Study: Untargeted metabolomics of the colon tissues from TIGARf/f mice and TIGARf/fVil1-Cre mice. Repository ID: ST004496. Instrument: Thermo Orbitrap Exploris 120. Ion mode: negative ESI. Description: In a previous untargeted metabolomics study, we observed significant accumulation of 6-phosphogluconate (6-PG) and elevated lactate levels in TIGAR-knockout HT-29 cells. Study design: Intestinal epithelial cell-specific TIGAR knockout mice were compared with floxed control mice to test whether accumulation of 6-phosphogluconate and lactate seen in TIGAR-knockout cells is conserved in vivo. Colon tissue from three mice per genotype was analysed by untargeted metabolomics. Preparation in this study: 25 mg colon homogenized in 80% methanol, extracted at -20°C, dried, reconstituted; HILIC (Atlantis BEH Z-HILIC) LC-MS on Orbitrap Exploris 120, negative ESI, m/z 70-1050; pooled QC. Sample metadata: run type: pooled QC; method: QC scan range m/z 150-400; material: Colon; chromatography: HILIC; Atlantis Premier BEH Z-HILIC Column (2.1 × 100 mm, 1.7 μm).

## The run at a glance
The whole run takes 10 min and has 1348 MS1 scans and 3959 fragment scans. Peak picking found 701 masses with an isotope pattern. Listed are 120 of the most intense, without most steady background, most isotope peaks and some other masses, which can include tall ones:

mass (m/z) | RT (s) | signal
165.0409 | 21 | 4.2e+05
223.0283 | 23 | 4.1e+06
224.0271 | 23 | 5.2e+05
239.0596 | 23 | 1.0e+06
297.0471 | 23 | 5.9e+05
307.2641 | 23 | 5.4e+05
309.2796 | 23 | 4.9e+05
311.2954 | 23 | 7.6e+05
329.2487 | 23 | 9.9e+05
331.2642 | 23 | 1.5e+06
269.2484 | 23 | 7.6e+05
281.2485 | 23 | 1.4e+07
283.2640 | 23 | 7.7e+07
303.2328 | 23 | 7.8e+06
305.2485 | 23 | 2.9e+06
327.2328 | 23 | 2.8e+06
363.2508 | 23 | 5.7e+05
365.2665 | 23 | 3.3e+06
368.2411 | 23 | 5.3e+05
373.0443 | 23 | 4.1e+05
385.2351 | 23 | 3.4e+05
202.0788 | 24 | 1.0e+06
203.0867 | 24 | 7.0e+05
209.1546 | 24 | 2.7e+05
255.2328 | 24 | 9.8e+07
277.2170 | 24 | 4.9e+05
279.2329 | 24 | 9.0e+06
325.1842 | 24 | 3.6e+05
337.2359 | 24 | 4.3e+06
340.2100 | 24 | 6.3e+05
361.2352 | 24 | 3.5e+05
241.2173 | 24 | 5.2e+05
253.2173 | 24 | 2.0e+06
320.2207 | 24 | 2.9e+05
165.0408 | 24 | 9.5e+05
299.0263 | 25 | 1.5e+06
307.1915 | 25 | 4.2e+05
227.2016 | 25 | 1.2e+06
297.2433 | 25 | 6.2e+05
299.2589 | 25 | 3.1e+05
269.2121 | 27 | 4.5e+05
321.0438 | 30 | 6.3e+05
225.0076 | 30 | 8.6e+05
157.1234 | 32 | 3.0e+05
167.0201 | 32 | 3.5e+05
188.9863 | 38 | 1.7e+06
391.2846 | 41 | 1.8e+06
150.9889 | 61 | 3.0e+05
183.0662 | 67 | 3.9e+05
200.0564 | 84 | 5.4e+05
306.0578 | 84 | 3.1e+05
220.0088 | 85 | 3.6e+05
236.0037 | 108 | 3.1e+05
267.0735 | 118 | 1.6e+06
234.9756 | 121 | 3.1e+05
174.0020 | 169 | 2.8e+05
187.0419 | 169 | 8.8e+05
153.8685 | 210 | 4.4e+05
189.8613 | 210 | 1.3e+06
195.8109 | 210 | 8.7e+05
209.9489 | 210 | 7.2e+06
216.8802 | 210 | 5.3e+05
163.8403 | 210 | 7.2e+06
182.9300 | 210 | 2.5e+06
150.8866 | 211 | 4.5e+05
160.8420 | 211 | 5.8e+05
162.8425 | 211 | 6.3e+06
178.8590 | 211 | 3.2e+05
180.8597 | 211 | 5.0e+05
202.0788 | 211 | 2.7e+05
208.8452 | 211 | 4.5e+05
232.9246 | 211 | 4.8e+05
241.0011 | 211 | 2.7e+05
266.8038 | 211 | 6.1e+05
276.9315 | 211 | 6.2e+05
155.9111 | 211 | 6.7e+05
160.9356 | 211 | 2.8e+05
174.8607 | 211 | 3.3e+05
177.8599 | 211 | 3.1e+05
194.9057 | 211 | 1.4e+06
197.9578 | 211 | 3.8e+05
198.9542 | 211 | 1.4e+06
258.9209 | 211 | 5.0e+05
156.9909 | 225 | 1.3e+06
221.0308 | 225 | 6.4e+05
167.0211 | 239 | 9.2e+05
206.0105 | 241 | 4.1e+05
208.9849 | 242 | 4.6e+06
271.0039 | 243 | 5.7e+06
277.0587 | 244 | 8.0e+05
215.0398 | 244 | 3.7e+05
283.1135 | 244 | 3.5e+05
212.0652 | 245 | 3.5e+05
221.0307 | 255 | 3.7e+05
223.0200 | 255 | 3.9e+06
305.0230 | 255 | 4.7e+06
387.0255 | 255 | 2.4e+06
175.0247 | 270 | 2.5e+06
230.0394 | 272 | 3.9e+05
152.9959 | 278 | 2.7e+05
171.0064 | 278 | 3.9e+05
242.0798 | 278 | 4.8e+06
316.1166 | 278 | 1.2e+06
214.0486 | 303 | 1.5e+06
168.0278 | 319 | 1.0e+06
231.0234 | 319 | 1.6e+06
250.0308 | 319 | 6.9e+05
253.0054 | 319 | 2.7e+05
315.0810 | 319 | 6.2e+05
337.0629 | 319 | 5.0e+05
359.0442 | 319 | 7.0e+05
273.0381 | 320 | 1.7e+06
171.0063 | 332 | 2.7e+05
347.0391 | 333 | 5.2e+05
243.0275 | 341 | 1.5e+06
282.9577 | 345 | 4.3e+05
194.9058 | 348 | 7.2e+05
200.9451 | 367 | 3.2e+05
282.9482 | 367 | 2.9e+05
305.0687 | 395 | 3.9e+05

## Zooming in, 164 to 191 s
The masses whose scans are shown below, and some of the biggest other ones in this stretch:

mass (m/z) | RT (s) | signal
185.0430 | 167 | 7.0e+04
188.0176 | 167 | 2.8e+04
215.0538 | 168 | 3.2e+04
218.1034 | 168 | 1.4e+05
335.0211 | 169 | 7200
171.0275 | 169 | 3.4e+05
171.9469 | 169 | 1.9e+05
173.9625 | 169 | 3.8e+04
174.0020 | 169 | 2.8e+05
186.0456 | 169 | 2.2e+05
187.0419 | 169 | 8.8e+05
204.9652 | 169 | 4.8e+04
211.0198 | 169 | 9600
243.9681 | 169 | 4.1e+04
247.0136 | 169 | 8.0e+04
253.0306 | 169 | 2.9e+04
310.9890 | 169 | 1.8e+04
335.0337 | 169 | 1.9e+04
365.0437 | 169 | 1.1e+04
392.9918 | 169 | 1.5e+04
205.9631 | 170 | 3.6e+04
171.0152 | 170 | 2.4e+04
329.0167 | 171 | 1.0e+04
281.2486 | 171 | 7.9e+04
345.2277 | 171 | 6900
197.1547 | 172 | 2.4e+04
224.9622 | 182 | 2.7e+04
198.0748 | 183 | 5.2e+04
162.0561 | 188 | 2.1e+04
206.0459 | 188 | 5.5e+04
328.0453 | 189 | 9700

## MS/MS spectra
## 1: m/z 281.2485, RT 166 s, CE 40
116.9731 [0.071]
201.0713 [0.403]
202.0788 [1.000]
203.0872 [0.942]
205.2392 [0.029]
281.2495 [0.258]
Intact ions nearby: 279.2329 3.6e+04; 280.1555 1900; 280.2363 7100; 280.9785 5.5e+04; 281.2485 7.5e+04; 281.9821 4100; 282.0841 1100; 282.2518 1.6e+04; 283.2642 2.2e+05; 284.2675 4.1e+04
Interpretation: Composition C18H33O2-; not identified further. Some main peaks are unassigned, so the spectrum may be mixed.

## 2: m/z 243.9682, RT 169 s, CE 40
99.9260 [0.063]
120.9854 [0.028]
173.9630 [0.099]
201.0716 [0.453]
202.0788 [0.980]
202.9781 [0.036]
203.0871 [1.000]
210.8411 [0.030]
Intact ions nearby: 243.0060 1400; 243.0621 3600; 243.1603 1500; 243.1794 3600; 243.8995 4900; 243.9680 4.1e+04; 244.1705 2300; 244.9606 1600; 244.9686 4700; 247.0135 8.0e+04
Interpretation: Likely metal adduct ion. Estimated probability 0.61.

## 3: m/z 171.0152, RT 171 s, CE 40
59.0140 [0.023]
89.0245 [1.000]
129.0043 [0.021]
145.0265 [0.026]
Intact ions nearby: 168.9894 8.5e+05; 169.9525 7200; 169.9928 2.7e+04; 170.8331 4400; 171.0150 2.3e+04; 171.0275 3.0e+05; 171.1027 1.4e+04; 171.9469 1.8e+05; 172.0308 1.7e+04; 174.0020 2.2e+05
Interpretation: Probably not a sample metabolite as such: magnesium adduct ion, MgC5H7O5-. Estimated probability 0.85. The spectrum may be mixed.

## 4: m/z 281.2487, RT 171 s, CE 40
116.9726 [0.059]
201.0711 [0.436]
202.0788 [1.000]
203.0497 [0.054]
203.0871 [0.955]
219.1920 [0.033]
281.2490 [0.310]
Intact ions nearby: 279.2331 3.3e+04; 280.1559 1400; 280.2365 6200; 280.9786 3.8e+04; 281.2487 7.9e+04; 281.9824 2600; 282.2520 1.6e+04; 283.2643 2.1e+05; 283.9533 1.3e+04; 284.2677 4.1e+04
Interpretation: Composition C18H33O2-; not identified further. Some main peaks are unassigned, so the spectrum may be mixed.

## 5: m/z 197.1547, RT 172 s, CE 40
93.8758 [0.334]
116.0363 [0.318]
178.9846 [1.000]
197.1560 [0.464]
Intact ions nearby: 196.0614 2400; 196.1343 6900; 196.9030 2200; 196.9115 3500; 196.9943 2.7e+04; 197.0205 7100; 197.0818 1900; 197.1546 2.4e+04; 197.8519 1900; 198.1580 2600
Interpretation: Composition C12H21O2-; not identified further. Some main peaks are unassigned, so the spectrum may be mixed. The spectrum may be mixed.

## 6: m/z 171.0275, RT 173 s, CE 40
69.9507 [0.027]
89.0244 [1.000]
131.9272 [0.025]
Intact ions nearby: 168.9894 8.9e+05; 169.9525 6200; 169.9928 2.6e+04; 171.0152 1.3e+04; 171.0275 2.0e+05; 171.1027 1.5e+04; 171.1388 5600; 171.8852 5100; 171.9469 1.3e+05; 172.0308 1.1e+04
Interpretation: C5H8NaO5-; most likely C4H8O3 as [M-H+HCOONa]-. No structure assigned. Another ion of the same compound would help confirm this. Estimated probability 0.75.
Peaks: 89.0244 C3H5O3- loss of C2H3NaO2

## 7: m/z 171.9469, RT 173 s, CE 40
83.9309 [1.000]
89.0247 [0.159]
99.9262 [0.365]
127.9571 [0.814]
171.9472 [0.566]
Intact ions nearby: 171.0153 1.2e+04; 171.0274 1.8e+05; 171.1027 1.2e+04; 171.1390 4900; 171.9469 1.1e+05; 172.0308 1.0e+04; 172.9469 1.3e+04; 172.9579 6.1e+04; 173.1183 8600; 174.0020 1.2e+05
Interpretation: Likely inorganic or metal-containing ion. Estimated probability 0.80.

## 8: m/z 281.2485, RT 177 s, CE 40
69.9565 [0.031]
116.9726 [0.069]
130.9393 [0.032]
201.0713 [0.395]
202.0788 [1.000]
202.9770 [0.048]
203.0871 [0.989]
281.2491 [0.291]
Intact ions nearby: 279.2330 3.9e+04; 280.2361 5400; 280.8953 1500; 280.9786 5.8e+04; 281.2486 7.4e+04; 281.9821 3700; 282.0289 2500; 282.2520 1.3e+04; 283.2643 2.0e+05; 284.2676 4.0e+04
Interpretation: Composition C18H33O2-; not identified further. Some main peaks are unassigned, so the spectrum may be mixed.

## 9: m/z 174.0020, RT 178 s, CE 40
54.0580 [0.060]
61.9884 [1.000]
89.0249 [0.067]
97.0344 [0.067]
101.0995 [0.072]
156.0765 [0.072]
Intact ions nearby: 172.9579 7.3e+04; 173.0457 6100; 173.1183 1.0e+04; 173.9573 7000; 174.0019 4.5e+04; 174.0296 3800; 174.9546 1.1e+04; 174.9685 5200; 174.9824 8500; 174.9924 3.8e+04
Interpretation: Likely inorganic or metal-containing ion. This scan alone may not settle the call. Estimated probability 0.78.

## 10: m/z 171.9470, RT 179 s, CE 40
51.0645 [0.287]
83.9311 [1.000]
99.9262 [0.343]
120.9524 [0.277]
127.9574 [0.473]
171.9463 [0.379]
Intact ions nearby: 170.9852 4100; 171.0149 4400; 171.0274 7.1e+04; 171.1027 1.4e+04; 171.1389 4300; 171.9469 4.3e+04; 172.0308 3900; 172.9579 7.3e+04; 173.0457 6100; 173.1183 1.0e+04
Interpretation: Likely inorganic or metal-containing ion. Estimated probability 0.65.

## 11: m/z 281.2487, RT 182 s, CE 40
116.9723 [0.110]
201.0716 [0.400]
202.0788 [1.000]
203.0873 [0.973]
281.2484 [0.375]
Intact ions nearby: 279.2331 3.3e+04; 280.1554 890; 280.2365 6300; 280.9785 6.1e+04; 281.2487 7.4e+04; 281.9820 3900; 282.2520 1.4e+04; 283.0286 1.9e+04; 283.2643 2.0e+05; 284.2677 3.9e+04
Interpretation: Composition C18H33O2-; not identified further. Some main peaks are unassigned, so the spectrum may be mixed.

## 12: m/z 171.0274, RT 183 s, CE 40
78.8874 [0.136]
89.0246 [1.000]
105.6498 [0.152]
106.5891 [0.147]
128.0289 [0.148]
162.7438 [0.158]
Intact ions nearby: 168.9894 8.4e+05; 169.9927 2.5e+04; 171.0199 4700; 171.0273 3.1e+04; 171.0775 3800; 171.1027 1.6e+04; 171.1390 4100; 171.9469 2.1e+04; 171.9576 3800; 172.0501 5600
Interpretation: Tentative composition C5H8NaO5-. Another ion of the same compound would help confirm this. Estimated probability 0.85. The spectrum may be mixed.
Peaks: 89.0246 C3H5O3- loss of C2H3NaO2

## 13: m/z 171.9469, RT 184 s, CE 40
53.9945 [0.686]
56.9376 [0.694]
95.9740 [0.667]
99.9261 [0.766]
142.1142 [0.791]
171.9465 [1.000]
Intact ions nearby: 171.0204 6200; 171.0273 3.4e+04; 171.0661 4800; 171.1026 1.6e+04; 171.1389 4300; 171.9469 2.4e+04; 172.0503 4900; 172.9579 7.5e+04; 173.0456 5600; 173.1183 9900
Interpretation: Likely inorganic or metal-containing ion. This scan alone may not settle the call. Estimated probability 0.78.

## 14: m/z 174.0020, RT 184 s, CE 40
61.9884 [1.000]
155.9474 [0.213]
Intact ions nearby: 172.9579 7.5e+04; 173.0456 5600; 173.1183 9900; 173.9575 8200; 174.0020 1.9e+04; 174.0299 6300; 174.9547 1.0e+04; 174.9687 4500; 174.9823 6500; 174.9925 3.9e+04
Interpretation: Likely inorganic or metal-containing ion. Estimated probability 0.80. The spectrum may be mixed.

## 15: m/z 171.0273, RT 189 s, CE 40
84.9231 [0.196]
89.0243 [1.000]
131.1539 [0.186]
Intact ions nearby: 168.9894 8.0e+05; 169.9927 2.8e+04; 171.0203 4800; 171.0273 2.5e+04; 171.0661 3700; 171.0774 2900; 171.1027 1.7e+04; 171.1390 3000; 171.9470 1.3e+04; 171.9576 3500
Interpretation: Composition C5H8NaO5-; not identified further. Another ion of the same compound would help confirm this. Estimated probability 0.93.
Peaks: 89.0243 C3H5O3- loss of C2H3NaO2

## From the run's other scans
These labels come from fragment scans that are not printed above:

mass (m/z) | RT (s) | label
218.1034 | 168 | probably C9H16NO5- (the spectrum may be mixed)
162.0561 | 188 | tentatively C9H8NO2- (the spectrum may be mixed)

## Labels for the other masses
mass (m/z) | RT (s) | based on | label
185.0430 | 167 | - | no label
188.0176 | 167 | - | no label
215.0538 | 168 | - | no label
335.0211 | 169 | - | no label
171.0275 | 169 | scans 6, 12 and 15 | probably C4H8O3 [M-H+HCOONa]-
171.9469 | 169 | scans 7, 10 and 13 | probably an inorganic or metal-containing ion
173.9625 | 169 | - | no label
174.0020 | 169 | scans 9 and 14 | probably an inorganic or metal-containing ion
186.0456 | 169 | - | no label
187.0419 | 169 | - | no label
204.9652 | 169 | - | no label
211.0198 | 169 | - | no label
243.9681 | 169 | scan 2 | probably a metal adduct ion
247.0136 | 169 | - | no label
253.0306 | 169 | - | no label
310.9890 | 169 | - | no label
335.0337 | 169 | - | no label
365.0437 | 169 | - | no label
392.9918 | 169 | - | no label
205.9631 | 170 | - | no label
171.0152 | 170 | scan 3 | probably a magnesium adduct ion
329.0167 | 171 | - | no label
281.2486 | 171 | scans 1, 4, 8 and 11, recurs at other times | probably C18H33O2- (the spectrum may be mixed) (perhaps background, or a peak's tail)
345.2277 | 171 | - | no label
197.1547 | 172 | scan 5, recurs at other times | probably C12H21O2- (the spectrum may be mixed) (perhaps background, or a peak's tail)
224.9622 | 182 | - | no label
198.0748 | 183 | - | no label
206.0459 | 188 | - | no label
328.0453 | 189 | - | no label